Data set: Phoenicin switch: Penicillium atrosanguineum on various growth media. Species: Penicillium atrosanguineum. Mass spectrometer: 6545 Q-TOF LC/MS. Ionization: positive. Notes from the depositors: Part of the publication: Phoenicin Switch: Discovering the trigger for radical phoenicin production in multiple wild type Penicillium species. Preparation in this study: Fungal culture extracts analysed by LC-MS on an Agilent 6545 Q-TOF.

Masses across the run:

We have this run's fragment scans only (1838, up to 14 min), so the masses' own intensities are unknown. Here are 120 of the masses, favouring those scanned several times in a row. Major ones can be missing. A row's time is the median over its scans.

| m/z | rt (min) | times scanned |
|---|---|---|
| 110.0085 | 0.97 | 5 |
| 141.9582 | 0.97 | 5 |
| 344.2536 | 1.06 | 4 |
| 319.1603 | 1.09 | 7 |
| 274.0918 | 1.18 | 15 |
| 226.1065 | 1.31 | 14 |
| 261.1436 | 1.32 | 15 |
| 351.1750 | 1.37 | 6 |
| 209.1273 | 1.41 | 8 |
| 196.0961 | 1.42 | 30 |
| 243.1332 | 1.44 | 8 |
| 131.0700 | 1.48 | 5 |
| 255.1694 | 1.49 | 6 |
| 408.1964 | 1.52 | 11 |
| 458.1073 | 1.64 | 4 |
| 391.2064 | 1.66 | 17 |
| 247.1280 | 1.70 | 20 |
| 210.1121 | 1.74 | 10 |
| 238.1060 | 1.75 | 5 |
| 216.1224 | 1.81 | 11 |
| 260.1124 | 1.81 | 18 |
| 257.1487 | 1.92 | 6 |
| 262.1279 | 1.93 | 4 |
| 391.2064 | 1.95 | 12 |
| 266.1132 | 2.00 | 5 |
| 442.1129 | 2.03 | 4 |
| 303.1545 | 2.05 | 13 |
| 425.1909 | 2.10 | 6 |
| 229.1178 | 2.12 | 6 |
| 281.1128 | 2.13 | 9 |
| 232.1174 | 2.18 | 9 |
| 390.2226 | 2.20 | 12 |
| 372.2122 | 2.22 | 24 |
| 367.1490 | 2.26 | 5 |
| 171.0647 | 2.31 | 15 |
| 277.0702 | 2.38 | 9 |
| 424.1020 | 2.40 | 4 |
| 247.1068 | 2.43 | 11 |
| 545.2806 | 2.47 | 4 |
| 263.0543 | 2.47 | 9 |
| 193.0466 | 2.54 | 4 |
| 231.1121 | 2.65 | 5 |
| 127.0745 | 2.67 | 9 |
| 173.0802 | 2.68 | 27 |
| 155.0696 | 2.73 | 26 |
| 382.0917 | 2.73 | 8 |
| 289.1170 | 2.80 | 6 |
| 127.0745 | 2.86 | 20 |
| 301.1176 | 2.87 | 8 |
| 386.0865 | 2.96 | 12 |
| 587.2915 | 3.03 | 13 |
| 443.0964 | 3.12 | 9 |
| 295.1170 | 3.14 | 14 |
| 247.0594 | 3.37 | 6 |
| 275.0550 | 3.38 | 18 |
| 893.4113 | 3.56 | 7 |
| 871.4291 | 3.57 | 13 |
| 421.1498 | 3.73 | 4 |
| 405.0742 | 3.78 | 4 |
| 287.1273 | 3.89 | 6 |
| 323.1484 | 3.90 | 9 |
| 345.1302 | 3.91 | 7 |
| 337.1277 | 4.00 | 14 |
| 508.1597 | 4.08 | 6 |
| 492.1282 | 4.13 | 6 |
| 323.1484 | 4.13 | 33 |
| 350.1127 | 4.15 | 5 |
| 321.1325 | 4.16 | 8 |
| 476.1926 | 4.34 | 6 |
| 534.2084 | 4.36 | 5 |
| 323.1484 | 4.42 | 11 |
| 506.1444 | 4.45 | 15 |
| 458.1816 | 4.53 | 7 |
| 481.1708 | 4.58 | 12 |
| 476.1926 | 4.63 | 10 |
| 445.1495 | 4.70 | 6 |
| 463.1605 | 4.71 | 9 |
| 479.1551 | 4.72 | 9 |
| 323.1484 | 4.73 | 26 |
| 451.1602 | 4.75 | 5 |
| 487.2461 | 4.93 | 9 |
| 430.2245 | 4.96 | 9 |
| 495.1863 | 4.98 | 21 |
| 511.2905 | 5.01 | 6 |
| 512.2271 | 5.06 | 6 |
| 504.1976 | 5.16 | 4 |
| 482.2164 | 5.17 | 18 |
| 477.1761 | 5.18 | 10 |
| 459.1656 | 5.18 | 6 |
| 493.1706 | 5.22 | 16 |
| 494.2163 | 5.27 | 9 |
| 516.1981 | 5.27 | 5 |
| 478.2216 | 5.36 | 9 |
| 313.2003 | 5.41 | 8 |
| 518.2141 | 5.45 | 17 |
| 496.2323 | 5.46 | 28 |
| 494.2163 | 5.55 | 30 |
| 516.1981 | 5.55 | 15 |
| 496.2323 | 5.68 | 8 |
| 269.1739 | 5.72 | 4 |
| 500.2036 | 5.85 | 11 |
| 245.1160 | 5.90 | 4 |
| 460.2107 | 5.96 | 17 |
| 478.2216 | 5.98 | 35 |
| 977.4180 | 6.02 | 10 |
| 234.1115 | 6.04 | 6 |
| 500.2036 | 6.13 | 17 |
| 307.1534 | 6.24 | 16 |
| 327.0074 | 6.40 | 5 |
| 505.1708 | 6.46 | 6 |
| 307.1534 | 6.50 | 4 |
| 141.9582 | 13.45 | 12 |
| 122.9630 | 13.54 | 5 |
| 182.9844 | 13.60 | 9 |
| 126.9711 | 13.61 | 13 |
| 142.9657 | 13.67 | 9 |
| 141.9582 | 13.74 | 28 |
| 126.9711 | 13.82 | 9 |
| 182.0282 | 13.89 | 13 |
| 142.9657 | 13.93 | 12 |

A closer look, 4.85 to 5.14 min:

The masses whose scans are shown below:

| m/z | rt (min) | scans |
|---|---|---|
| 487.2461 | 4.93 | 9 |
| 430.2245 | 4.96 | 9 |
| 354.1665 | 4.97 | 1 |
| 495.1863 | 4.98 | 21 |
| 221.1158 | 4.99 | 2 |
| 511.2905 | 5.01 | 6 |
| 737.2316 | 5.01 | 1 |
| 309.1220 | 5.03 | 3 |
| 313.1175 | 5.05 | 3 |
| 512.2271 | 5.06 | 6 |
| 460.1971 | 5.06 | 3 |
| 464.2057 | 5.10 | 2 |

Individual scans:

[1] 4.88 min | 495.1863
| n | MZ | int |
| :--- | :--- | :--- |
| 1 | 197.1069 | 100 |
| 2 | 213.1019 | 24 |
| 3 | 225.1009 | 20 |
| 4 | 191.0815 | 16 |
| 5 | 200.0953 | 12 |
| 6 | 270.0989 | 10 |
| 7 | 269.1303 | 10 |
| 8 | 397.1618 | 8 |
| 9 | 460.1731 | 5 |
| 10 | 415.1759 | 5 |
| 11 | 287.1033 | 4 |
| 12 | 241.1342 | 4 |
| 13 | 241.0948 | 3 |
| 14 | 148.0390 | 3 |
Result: C25H27N4O7+; most likely C25H26N4O7 as [M+H]+. No structure assigned. Confidence 0.95. Likely class: Carboxylic acids and derivatives.
Candidates for C25H26N4O7 [M+H]+, with the chance of each:
- CC(O)c1nc2ccccc2c(=O)n1C(CC1(O)c2ccccc2N2C(=O)C(C)(C)N(O)C21)C(=O)O (in silico) (0.19)
- none of these (0.81)
Fragment ions:
- 397.1618 C23H25O6+
- 287.1033 C15H15N2O4+
- 225.1009 C14H13N2O+
- 213.1019 C13H13N2O+
- 200.0953 C12H12N2O+•
- 197.1069 C13H13N2+
- 191.0815 C10H11N2O2+

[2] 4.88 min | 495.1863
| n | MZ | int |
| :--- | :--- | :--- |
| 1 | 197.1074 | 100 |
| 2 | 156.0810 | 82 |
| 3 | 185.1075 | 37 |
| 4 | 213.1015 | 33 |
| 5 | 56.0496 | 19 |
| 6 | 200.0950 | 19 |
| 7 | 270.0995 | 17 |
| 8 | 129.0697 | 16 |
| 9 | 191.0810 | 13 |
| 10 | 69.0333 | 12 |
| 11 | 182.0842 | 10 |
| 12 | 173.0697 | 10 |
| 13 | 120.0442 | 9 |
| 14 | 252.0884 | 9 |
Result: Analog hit: a known compound | CC1(C)C(=O)N2c3ccccc3C(O)(CC(C(=O)O)n3cnc4ccccc4c3=O)C2N1O | [M+H]+ | delta +44.0262 | +C2H4O. That gives C25H26N4O7 ([M+H]+). Treat the relationship as a lead only.
Fragment ions:
- 213.1015 C13H13N2O+
- 197.1074 C13H13N2+
- 191.0810 C10H11N2O2+
- 185.1075 C12H13N2+
- 182.0842 C12H10N2+•
- 156.0810 C11H10N+
- 129.0697 C10H9+
- 120.0442 C7H6NO+
- 69.0333 C4H5O+
- 56.0496 C3H6N+

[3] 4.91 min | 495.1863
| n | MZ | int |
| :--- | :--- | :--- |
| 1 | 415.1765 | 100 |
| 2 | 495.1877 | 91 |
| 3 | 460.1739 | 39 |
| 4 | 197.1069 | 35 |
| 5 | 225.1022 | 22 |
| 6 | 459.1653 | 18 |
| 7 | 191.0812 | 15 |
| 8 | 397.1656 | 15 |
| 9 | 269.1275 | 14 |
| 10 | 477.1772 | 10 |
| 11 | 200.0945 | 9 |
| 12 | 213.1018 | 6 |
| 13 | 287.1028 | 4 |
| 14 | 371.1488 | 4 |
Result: C25H27N4O7+; most likely C25H26N4O7 as [M+H]+. No structure assigned. Confidence 0.95.
Fragment ions:
- 495.1877 C25H27N4O7+ (precursor)
- 477.1772 C25H25N4O6+
- 460.1739 C25H24N4O5+•
- 459.1653 C25H23N4O5+
- 287.1028 C15H15N2O4+
- 269.1275 C16H17N2O2+
- 225.1022 C14H13N2O+
- 213.1018 C13H13N2O+
- 197.1069 C13H13N2+
- 191.0812 C10H11N2O2+

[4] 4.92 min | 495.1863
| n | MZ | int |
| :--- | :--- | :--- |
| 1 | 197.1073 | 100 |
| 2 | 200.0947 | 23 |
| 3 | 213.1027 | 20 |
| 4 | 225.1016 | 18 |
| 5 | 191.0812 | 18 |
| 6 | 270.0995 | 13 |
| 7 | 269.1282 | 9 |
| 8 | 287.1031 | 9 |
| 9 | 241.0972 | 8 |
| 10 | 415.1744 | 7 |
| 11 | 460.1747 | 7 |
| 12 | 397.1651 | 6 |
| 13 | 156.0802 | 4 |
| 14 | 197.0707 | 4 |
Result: C25H27N4O7+; most likely C25H26N4O7 as [M+H]+. No structure assigned. Confidence 0.96. Likely class: Carboxylic acids and derivatives.
Candidates for C25H26N4O7 [M+H]+, with the chance of each:
- CC(O)c1nc2ccccc2c(=O)n1C(CC1(O)c2ccccc2N2C(=O)C(C)(C)N(O)C21)C(=O)O (in silico) (0.19)
- none of these (0.81)
Fragment ions:
- 287.1031 C15H15N2O4+
- 270.0995 C15H14N2O3+•
- 269.1282 C16H17N2O2+
- 241.0972 C14H13N2O2+
- 225.1016 C14H13N2O+
- 213.1027 C13H13N2O+
- 200.0947 C12H12N2O+•
- 197.1073 C13H13N2+
- 191.0812 C10H11N2O2+
- 156.0802 C11H10N+

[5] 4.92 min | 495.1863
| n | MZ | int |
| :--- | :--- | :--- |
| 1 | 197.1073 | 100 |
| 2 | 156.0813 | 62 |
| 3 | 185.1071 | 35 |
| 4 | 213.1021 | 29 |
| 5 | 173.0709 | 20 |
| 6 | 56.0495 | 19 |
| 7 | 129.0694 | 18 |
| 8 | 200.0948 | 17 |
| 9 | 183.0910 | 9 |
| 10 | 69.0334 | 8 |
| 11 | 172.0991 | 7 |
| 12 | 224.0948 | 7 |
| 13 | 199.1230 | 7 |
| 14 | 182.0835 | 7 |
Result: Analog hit: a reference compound | CC1(C)C(=O)N2c3ccccc3C(O)(CC(C(=O)O)n3cnc4ccccc4c3=O)C2N1O | [M+H]+ | delta +44.0262 | +C2H4O. Likely C25H26N4O7, observed as [M+H]+. The formula is firmer than the structure.
Fragment ions:
- 213.1021 C13H13N2O+
- 197.1073 C13H13N2+
- 185.1071 C12H13N2+
- 183.0910 C12H11N2+
- 156.0813 C11H10N+
- 129.0694 C10H9+
- 69.0334 C4H5O+
- 56.0495 C3H6N+

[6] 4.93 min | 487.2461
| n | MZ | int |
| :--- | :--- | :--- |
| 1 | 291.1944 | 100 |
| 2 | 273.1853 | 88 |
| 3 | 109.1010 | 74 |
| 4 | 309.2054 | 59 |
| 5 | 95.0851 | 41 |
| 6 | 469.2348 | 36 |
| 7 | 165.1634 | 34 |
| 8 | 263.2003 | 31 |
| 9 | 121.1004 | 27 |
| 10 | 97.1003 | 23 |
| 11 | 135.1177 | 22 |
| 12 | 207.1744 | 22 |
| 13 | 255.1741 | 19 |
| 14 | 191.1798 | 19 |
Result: Mass differences fit H2O to 469.2348. Tentative formulas, best first: C31H35O5+ 0.65; C23H39N2O7S+ 0.15. Assuming C31H35O5+: peaks explained: 469.2348 C31H33O4+, 291.1944 C18H27O3+, 273.1853 C18H25O2+, 263.2003 C17H27O2+, 255.1741 C18H23O+, 207.1744 C14H23O+, 191.1798 C14H23+, 165.1634 C12H21+, 135.1177 C10H15+, 121.1004 C9H13+, 109.1010 C8H13+, 97.1003 C7H13+, 95.0851 C7H11+.

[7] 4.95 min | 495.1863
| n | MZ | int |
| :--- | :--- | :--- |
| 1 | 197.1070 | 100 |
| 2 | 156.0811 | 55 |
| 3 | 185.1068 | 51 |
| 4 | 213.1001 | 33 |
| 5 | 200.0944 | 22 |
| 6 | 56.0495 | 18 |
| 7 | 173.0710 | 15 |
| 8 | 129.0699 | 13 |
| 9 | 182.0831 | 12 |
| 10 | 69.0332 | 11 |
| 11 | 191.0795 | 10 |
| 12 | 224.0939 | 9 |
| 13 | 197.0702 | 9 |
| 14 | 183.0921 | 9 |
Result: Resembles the [M+H]+ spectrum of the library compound (CC1(C)C(=O)N2c3ccccc3C(O)(CC(C(=O)O)n3cnc4ccccc4c3=O)C2N1O, m/z 451.1612); the precursor differs by +C2H4O. That gives C25H26N4O7 ([M+H]+). The link is tentative.
Fragment ions:
- 213.1001 C10H15NO4+•
- 197.1070 C13H13N2+
- 185.1068 C12H13N2+
- 183.0921 C12H11N2+
- 182.0831 C12H10N2+•
- 156.0811 C11H10N+
- 129.0699 C10H9+
- 69.0332 C4H5O+
- 56.0495 C3H6N+

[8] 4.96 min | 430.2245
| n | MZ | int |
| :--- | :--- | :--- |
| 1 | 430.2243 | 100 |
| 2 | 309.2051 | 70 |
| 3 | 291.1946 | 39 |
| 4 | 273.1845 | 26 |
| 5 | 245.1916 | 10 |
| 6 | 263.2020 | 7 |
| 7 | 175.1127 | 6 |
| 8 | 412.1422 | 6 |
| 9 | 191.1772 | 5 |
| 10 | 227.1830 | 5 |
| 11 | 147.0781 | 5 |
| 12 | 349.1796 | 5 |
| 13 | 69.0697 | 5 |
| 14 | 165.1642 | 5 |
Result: Ion formula C21H36NO6S+; adduct and structure open. Confidence 0.96. Likely class: Carboxylic acids and derivatives.
Fragment ions:
- 430.2243 C21H36NO6S+ (precursor)
- 309.2051 C18H29O4+
- 291.1946 C18H27O3+
- 273.1845 C18H25O2+
- 245.1916 C14H29OS+
- 227.1830 C14H27S+
- 175.1127 C12H15O+
- 165.1642 C12H21+
- 69.0697 C5H9+

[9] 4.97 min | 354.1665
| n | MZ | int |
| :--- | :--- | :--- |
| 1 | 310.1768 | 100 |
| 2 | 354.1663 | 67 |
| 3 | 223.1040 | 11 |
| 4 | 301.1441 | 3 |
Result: Tentative composition C19H25NNaO4+. Confidence 0.89.
Fragment ions:
- 354.1663 C19H25NNaO4+ (precursor)
- 310.1768 C18H25NNaO2+

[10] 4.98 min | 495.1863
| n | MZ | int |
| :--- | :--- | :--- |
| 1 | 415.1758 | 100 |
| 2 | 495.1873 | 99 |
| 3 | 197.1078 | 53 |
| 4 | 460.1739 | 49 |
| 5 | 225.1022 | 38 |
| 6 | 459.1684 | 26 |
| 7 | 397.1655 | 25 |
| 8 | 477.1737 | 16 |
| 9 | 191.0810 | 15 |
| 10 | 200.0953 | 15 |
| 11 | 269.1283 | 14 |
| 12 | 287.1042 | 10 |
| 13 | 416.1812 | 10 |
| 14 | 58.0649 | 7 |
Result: C25H27N4O7+; most likely C25H26N4O7 as [M+H]+. No structure assigned. Confidence 0.94.
Fragment ions:
- 495.1873 C25H27N4O7+ (precursor)
- 477.1737 C25H25N4O6+
- 460.1739 C25H24N4O5+•
- 459.1684 C25H23N4O5+
- 287.1042 C15H15N2O4+
- 269.1283 C16H17N2O2+
- 225.1022 C14H13N2O+
- 200.0953 C12H12N2O+•
- 197.1078 C13H13N2+
- 191.0810 C10H11N2O2+
- 58.0649 C3H8N+

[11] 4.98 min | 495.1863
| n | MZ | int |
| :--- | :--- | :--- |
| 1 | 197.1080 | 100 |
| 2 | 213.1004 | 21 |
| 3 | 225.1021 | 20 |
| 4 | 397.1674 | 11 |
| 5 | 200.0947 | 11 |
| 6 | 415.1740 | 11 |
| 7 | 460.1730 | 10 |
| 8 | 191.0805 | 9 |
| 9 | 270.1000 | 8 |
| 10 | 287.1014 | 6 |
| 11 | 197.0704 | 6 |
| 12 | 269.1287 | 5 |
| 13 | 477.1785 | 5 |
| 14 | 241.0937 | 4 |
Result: C25H27N4O7+; most likely C25H26N4O7 as [M+H]+. No structure assigned. Confidence 0.94. Likely class: Carboxylic acids and derivatives.
Candidates for C25H26N4O7 [M+H]+, with the chance of each:
- CC(O)c1nc2ccccc2c(=O)n1C(CC1(O)c2ccccc2N2C(=O)C(C)(C)N(O)C21)C(=O)O (in silico) (0.19)
- none of these (0.81)
Fragment ions:
- 477.1785 C25H25N4O6+
- 460.1730 C25H24N4O5+•
- 397.1674 C24H21N4O2+
- 287.1014 C15H15N2O4+
- 269.1287 C16H17N2O2+
- 241.0937 C9H13N4O4+
- 225.1021 C14H13N2O+
- 213.1004 C10H15NO4+•
- 200.0947 C12H12N2O+•
- 197.1080 C13H13N2+
- 197.0704 C12H9N2O+
- 191.0805 C10H11N2O2+

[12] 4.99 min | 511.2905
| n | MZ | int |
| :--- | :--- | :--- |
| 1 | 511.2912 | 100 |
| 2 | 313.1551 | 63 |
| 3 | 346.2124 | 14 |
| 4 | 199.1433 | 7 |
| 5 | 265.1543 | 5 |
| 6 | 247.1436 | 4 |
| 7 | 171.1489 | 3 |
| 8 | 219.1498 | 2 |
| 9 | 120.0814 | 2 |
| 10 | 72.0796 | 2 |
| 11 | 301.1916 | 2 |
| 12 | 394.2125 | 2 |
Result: C28H39N4O5+; most likely C28H38N4O5 as [M+H]+. No structure assigned. Confidence 0.97. Likely class: Polypeptides.
Candidates for C28H38N4O5 [M+H]+, with the chance of each:
- CC(C)C(N)C(=O)NC(C(=O)NC(Cc1ccccc1)C(=O)NC(Cc1ccccc1)C(=O)O)C(C)C (in silico) (0.20)
- Bilaid A, CC(C)C(NC(=O)C(N)Cc1ccccc1)C(=O)NC(C(=O)NC(Cc1ccccc1)C(=O)O)C(C)C (0.03)
- none of these (0.77)
Fragment ions:
- 511.2912 C28H39N4O5+ (precursor)
- 346.2124 C19H28N3O3+
- 313.1551 C18H21N2O3+
- 265.1543 C14H21N2O3+
- 247.1436 C14H19N2O2+
- 199.1433 C10H19N2O2+
- 171.1489 C9H19N2O+

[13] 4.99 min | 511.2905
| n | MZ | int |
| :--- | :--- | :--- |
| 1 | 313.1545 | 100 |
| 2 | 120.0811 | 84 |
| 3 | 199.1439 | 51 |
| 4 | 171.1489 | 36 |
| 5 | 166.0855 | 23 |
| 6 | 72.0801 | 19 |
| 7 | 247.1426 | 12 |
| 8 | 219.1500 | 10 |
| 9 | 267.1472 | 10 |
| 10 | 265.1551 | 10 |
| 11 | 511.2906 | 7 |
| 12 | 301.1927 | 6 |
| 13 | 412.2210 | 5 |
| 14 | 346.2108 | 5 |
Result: C28H39N4O5+; most likely C28H38N4O5 as [M+H]+. No structure assigned. Confidence 1.00. Likely class: Polypeptides.
Candidates for C28H38N4O5 [M+H]+, with the chance of each:
- CC(C)C(N)C(=O)NC(C(=O)NC(Cc1ccccc1)C(=O)NC(Cc1ccccc1)C(=O)O)C(C)C (in silico) (0.20)
- Bilaid A, CC(C)C(NC(=O)C(N)Cc1ccccc1)C(=O)NC(C(=O)NC(Cc1ccccc1)C(=O)O)C(C)C (0.03)
- none of these (0.77)
Fragment ions:
- 511.2906 C28H39N4O5+ (precursor)
- 412.2210 C23H30N3O4+
- 346.2108 C19H28N3O3+
- 313.1545 C18H21N2O3+
- 301.1927 C18H25N2O2+
- 265.1551 C14H21N2O3+
- 247.1426 C14H19N2O2+
- 219.1500 C13H19N2O+
- 199.1439 C10H19N2O2+
- 171.1489 C9H19N2O+
- 166.0855 C9H12NO2+
- 120.0811 C8H10N+
- 72.0801 C4H10N+

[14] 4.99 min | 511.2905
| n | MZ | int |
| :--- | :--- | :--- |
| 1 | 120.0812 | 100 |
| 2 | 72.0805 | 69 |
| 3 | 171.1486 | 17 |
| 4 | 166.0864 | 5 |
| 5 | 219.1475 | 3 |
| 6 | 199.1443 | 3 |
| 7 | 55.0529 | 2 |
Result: Ion formula C28H39N4O5+; adduct and structure open. Confidence 1.00. Likely class: Polypeptides.
Fragment ions:
- 171.1486 C9H19N2O+
- 166.0864 C9H12NO2+
- 120.0812 C8H10N+
- 72.0805 C4H10N+

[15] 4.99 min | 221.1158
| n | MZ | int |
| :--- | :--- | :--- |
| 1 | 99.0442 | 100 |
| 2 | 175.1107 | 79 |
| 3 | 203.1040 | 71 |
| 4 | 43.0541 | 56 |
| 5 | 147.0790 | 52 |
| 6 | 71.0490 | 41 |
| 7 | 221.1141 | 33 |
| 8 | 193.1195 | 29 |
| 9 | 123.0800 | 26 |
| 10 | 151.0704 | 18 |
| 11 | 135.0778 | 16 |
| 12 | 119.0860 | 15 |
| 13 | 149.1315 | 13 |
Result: C13H17O3+; most likely C13H16O3 as [M+H]+. No structure assigned. Confidence 0.96.
Fragment ions:
- 175.1107 C12H15O+
- 149.1315 C11H17+
- 123.0800 C8H11O+
- 119.0860 C9H11+
- 99.0442 C5H7O2+
- 71.0490 C4H7O+
- 43.0541 C3H7+

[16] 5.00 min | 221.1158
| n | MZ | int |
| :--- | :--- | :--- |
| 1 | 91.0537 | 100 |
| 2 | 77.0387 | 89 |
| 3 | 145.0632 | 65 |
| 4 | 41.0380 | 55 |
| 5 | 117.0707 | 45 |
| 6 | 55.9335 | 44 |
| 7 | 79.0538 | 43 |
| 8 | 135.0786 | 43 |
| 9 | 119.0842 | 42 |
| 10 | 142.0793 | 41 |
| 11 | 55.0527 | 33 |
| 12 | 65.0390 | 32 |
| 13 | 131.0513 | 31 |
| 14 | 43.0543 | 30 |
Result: C13H17O3+; most likely C13H16O3 as [M+H]+. No structure assigned. Confidence 0.97.
Candidates for C13H16O3 [M+H]+, with the chance of each:
- 1-Oxo-ibuprofen, CC(C)C(=O)c1ccc(C(C)C(=O)O)cc1 (0.09)
- 5-(4-methoxy-3-methylphenyl)-5-methyloxolan-2-one, COc1ccc(C2(C)CCC(=O)O2)cc1C (0.03)
- none of these (0.88)
Fragment ions:
- 117.0707 C9H9+
- 91.0537 C7H7+
- 79.0538 C6H7+
- 77.0387 C6H5+
- 65.0390 C5H5+
- 43.0543 C3H7+
- 41.0380 C3H5+

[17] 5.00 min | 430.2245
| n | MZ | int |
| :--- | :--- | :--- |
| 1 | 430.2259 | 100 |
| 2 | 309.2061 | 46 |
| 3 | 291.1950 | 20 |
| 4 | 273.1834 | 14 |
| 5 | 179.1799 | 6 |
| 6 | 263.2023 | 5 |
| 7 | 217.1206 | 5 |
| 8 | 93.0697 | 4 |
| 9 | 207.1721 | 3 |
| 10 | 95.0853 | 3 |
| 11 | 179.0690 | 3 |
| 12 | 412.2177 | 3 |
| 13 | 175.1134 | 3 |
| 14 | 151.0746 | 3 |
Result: Ion formula C21H36NO6S+; adduct and structure open. Confidence 0.96. Likely class: Carboxylic acids and derivatives.
Fragment ions:
- 430.2259 C21H36NO6S+ (precursor)
- 412.2177 C21H34NO5S+
- 309.2061 C18H29O4+
- 291.1950 C18H27O3+
- 273.1834 C18H25O2+
- 263.2023 C14H31O2S+
- 179.1799 C13H23+
- 179.0690 C10H11O3+
- 151.0746 C9H11O2+
- 95.0853 C7H11+
- 93.0697 C7H9+

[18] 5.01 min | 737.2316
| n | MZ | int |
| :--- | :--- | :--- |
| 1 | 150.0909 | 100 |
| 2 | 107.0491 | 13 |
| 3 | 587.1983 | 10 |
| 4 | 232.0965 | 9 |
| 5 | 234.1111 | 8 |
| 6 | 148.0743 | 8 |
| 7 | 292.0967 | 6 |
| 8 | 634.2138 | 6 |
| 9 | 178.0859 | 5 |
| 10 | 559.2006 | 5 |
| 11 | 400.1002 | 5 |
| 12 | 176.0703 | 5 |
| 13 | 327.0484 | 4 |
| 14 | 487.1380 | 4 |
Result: Tentative formulas, best first: C40H37N2O12+ 0.11.

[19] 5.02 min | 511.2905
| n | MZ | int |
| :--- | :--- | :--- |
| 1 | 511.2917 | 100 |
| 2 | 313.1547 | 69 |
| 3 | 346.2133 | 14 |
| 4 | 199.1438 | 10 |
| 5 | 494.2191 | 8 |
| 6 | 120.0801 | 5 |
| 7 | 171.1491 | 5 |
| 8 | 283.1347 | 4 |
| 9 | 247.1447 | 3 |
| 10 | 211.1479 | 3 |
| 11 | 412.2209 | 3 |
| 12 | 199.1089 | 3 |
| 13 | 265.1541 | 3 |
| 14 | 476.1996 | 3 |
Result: C28H39N4O5+; most likely C28H38N4O5 as [M+H]+. No structure assigned. Confidence 0.94. Likely class: Polypeptides.
Candidates for C28H38N4O5 [M+H]+, with the chance of each:
- CC(C)C(N)C(=O)NC(C(=O)NC(Cc1ccccc1)C(=O)NC(Cc1ccccc1)C(=O)O)C(C)C (in silico) (0.20)
- Bilaid A, CC(C)C(NC(=O)C(N)Cc1ccccc1)C(=O)NC(C(=O)NC(Cc1ccccc1)C(=O)O)C(C)C (0.03)
- none of these (0.77)
Fragment ions:
- 511.2917 C28H39N4O5+ (precursor)
- 412.2209 C23H30N3O4+
- 346.2133 C19H28N3O3+
- 313.1547 C18H21N2O3+
- 247.1447 C14H19N2O2+
- 211.1479 C16H19+
- 199.1438 C10H19N2O2+
- 199.1089 C9H15N2O3+
- 171.1491 C9H19N2O+
- 120.0801 C8H10N+

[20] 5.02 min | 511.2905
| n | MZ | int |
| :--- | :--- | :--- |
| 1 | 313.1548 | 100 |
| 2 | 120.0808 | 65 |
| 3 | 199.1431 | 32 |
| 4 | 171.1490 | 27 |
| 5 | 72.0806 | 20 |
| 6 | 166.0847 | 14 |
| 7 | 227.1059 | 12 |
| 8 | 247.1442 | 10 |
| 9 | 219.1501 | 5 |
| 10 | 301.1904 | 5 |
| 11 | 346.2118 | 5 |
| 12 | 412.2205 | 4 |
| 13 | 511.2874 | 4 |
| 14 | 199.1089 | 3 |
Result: C28H39N4O5+; most likely C28H38N4O5 as [M+H]+. No structure assigned. Confidence 0.99. Likely class: Polypeptides.
Candidates for C28H38N4O5 [M+H]+, with the chance of each:
- CC(C)C(N)C(=O)NC(C(=O)NC(Cc1ccccc1)C(=O)NC(Cc1ccccc1)C(=O)O)C(C)C (in silico) (0.20)
- Bilaid A, CC(C)C(NC(=O)C(N)Cc1ccccc1)C(=O)NC(C(=O)NC(Cc1ccccc1)C(=O)O)C(C)C (0.03)
- none of these (0.77)
Fragment ions:
- 511.2874 C28H39N4O5+ (precursor)
- 412.2205 C23H30N3O4+
- 346.2118 C19H28N3O3+
- 313.1548 C18H21N2O3+
- 301.1904 C18H25N2O2+
- 247.1442 C14H19N2O2+
- 227.1059 C15H15O2+
- 219.1501 C13H19N2O+
- 199.1431 C10H19N2O2+
- 171.1490 C9H19N2O+
- 166.0847 C7H10N4O+•
- 120.0808 C8H10N+
- 72.0806 C4H10N+

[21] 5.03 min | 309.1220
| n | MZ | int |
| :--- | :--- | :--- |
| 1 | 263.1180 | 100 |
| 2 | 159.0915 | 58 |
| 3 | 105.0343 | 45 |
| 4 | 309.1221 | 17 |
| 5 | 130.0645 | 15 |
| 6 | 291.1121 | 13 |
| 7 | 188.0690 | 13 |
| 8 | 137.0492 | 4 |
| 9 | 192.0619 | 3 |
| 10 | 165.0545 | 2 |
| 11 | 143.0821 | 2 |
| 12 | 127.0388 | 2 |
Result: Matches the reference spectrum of N-Benzoyl-L-Tryptophan. Formula C18H16N2O3, ion [M+H]+, structure O=C(NC(Cc1c[nH]c2ccccc12)C(=O)O)c1ccccc1. Class: Benzenoids > Benzene and substituted derivatives.
Fragment ions:
- 309.1221 C18H17N2O3+ (precursor)
- 291.1121 C18H15N2O2+
- 263.1180 C17H15N2O+
- 159.0915 C10H11N2+ tryptophan immonium
- 130.0645 C9H8N+ indolylmethyl (quinolinium)
- 105.0343 C7H5O+ benzoyl

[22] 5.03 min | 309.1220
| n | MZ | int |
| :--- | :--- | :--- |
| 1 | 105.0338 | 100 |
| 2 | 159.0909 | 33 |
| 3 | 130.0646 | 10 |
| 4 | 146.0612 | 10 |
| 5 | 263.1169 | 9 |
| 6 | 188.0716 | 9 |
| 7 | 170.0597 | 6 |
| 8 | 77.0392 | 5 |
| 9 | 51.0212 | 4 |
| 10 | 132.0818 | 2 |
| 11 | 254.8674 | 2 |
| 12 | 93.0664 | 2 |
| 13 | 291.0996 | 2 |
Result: Level 3: C18H16N2O3 | [M+H]+ | N-Benzoyl-L-Tryptophan or isomer | c1ccc2[nH]cc(CC(NC(=O)c3ccccc3)C(=O)O)c2c1. Compound class: Benzenoids > Benzene and substituted derivatives.
Fragment ions:
- 263.1169 C17H15N2O+
- 188.0716 C11H10NO2+
- 170.0597 C11H8NO+
- 159.0909 C10H11N2+
- 130.0646 C9H8N+
- 105.0338 C7H5O+

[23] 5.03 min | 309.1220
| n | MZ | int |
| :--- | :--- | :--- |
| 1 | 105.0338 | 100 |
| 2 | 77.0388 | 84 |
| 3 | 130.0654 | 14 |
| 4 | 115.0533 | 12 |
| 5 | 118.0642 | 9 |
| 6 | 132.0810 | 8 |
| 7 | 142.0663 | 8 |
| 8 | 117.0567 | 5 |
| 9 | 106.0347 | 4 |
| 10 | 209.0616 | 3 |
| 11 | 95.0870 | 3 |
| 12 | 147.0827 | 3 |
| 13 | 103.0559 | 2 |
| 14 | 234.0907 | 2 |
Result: C18H17N2O3+; most likely C18H16N2O3 as [M+H]+. No structure assigned. Confidence 0.99.
Candidates for C18H16N2O3 [M+H]+, with the chance of each:
- N-Benzoyl-L-Tryptophan, O=C(NC(Cc1c[nH]c2ccccc12)C(=O)O)c1ccccc1 (0.18)
- none of these (0.82)
Fragment ions:
- 132.0810 C9H10N+
- 130.0654 C9H8N+
- 118.0642 C8H8N+
- 115.0533 C9H7+
- 105.0338 C7H5O+
- 77.0388 C6H5+

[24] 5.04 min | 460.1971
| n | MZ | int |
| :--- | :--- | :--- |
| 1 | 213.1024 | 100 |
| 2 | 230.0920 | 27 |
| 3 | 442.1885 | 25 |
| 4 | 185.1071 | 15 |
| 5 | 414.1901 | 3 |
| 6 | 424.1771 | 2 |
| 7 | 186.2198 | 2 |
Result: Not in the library, but it fragments like Fumiquinazoline a (CC1NC2N(C1=O)c1ccccc1C2(O)CC1C(=O)NC(C)c2nc3ccccc3c(=O)n21) offset by +14.0157 = +CH2. Formula C25H25N5O4, [M+H]+. Suggests one more CH2 (methylated form or homolog). The formula is firmer than the structure.
Fragment ions:
- 442.1885 C25H24N5O3+
- 424.1771 C25H22N5O2+
- 414.1901 C24H24N5O2+
- 230.0920 C12H12N3O2+
- 213.1024 C13H13N2O+
- 185.1071 C12H13N2+

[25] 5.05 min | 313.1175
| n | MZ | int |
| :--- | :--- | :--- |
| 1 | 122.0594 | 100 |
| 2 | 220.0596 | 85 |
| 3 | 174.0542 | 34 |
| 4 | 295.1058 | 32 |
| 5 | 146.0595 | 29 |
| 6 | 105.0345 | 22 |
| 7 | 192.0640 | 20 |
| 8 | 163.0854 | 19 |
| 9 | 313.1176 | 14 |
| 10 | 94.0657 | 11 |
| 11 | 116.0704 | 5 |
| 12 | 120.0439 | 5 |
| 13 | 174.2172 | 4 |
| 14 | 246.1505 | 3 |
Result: C17H17N2O4+; most likely C17H16N2O4 as [M+H]+. No structure assigned. Confidence 0.95.
Candidates for C17H16N2O4 [M+H]+, with the chance of each:
- 4-anilino-3-benzamido-4-oxobutanoic acid, O=C(O)CC(NC(=O)c1ccccc1)C(=O)Nc1ccccc1 (0.10)
- none of these (0.90)
Fragment ions:
- 313.1176 C17H17N2O4+ (precursor)
- 295.1058 C17H15N2O3+
- 220.0596 C11H10NO4+
- 174.0542 C10H8NO2+
- 163.0854 C9H11N2O+
- 146.0595 C9H8NO+
- 122.0594 C7H8NO+
- 120.0439 C7H6NO+
- 116.0704 C5H10NO2+
- 105.0345 C7H5O+
- 94.0657 C6H8N+

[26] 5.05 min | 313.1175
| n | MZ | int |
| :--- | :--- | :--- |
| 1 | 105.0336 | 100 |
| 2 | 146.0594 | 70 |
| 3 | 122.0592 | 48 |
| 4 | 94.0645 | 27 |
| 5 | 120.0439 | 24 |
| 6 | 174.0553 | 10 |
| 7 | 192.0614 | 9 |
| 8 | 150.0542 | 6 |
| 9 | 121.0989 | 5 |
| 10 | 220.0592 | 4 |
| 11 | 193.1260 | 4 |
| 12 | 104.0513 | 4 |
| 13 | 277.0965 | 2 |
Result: C17H17N2O4+; most likely C17H16N2O4 as [M+H]+. No structure assigned. Confidence 0.97.
Candidates for C17H16N2O4 [M+H]+, with the chance of each:
- Nc1ccccc1C(=O)CC(NC(=O)c1ccccc1)C(=O)O (in silico) (0.12)
- none of these (0.88)
Fragment ions:
- 220.0592 C11H10NO4+
- 174.0553 C10H8NO2+
- 150.0542 C8H8NO2+
- 146.0594 C9H8NO+
- 122.0592 C7H8NO+
- 120.0439 C7H6NO+
- 105.0336 C7H5O+
- 94.0645 C6H8N+

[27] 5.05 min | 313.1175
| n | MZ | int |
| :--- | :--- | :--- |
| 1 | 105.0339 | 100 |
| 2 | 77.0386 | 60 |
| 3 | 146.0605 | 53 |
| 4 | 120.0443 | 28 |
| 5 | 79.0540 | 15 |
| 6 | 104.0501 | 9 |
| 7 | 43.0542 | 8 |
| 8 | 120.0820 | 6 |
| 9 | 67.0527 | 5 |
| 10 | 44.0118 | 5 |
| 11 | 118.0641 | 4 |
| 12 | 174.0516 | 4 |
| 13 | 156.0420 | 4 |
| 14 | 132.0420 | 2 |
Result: C17H17N2O4+; most likely C17H16N2O4 as [M+H]+. No structure assigned. Confidence 0.97.
Candidates for C17H16N2O4 [M+H]+, with the chance of each:
- Nc1ccccc1C(=O)CC(NC(=O)c1ccccc1)C(=O)O (in silico) (0.12)
- none of these (0.88)
Fragment ions:
- 146.0605 C9H8NO+
- 120.0443 C7H6NO+
- 118.0641 C8H8N+
- 105.0339 C7H5O+
- 104.0501 C7H6N+
- 79.0540 C6H7+
- 77.0386 C6H5+
- 43.0542 C3H7+

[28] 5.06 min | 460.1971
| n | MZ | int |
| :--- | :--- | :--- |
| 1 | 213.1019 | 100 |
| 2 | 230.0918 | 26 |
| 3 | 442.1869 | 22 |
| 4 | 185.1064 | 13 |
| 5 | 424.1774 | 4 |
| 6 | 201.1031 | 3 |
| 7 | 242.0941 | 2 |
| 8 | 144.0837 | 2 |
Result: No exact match. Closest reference: Fumiquinazoline a, CC1NC2N(C1=O)c1ccccc1C2(O)CC1C(=O)NC(C)c2nc3ccccc3c(=O)n21 ([M+H]+ 446.1823), shifted by +14.0157 (+CH2). Formula C25H25N5O4, [M+H]+. Suggests one more CH2 (methylated form or homolog). The formula is firmer than the structure.
Fragment ions:
- 442.1869 C25H24N5O3+
- 424.1774 C25H22N5O2+
- 230.0918 C12H12N3O2+
- 213.1019 C13H13N2O+
- 201.1031 C12H13N2O+
- 185.1064 C12H13N2+

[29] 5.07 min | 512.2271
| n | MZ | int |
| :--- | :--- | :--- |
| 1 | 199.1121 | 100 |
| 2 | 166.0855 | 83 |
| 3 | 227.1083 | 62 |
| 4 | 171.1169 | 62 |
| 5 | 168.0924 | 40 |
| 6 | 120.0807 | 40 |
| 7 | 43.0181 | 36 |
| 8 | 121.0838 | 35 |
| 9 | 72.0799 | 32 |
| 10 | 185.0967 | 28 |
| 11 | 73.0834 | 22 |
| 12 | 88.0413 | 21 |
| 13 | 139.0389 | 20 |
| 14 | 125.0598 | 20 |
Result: Ion formula C28H34NO8+; adduct and structure open. A better scan would help confirm this. Confidence 0.97.
Fragment ions:
- 199.1121 C14H15O+
- 185.0967 C13H13O+
- 171.1169 C13H15+
- 168.0924 C13H12+•
- 166.0855 C9H12NO2+
- 139.0389 C7H7O3+
- 125.0598 C7H9O2+
- 120.0807 C8H10N+
- 72.0799 C4H10N+
- 43.0181 C2H3O+

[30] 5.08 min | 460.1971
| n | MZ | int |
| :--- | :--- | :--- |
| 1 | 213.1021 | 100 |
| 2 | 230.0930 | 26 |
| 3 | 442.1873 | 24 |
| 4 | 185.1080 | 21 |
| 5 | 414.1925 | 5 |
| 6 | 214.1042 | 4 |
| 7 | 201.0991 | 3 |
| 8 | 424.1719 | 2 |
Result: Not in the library, but it fragments like Fumiquinazoline a (CC1NC2N(C1=O)c1ccccc1C2(O)CC1C(=O)NC(C)c2nc3ccccc3c(=O)n21) offset by +14.0157 = +CH2. Formula C25H25N5O4, [M+H]+. Probably one more CH2 (methylated form or homolog); the site is not known. Treat the relationship as a lead only.
Fragment ions:
- 442.1873 C25H24N5O3+
- 414.1925 C24H24N5O2+
- 230.0930 C12H12N3O2+
- 213.1021 C13H13N2O+
- 201.0991 C7H13N4O3+
- 185.1080 C12H13N2+

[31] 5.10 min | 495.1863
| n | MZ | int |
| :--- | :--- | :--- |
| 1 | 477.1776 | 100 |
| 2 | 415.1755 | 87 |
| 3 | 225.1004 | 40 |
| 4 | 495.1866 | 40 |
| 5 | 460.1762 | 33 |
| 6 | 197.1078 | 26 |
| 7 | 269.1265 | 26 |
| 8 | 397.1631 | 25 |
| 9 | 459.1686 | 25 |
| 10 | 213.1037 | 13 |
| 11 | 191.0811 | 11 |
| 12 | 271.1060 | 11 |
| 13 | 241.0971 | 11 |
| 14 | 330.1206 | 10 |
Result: C25H27N4O7+; most likely C25H26N4O7 as [M+H]+. No structure assigned. Confidence 0.92.
Fragment ions:
- 495.1866 C25H27N4O7+ (precursor)
- 477.1776 C25H25N4O6+
- 460.1762 C25H24N4O5+•
- 459.1686 C25H23N4O5+
- 330.1206 C17H18N2O5+•
- 271.1060 C15H15N2O3+
- 269.1265 C16H17N2O2+
- 241.0971 C14H13N2O2+
- 225.1004 C11H15NO4+•
- 197.1078 C13H13N2+
- 191.0811 C10H11N2O2+

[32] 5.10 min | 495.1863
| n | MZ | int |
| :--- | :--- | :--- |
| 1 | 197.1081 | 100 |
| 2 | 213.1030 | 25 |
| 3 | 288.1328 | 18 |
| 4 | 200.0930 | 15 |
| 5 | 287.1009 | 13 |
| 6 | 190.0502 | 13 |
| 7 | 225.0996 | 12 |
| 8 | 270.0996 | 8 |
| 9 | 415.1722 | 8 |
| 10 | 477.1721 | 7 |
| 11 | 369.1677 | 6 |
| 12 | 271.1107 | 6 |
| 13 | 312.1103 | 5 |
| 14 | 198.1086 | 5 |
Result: C25H27N4O7+; most likely C25H26N4O7 as [M+H]+. No structure assigned. Confidence 0.91. Likely class: Carboxylic acids and derivatives.
Candidates for C25H26N4O7 [M+H]+, with the chance of each:
- CC(O)c1nc2ccccc2c(=O)n1C(CC1(O)c2ccccc2N2C(=O)C(C)(C)N(O)C21)C(=O)O (in silico) (0.19)
- none of these (0.81)
Fragment ions:
- 288.1328 C15H18N3O3+
- 287.1009 C15H15N2O4+
- 271.1107 C20H15O+
- 213.1030 C13H13N2O+
- 200.0930 C9H14NO4+
- 197.1081 C13H13N2+
- 190.0502 C10H8NO3+

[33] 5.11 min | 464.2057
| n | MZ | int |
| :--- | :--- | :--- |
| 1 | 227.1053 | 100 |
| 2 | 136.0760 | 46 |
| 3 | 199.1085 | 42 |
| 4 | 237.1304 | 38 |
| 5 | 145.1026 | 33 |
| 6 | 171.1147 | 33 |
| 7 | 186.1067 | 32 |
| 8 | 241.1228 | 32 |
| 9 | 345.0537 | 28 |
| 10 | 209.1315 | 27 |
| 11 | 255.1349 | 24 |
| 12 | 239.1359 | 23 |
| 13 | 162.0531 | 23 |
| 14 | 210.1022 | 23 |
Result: Ion formula C27H30NO6+; adduct and structure open. A better scan would help confirm this.

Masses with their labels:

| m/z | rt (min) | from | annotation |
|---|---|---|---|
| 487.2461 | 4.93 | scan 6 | unknown |
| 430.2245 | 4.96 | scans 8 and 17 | C21H36NO6S+ |
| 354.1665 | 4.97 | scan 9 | tentatively C19H25NNaO4+ |
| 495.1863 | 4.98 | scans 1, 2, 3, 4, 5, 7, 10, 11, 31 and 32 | probably C25H26N4O7 [M+H]+ |
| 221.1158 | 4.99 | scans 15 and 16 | probably C13H16O3 [M+H]+ |
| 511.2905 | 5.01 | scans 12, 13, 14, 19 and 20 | probably C28H38N4O5 [M+H]+ |
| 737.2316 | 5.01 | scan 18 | unknown |
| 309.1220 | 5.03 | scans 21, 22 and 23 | putatively N-Benzoyl-L-Tryptophan, C18H16N2O3 [M+H]+ |
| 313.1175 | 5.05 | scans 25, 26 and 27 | probably C17H16N2O4 [M+H]+ |
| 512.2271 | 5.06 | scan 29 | probably C28H34NO8+ |
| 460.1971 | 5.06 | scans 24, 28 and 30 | probably C25H25N5O4 [M+H]+ |
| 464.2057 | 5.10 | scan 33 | probably C27H30NO6+ |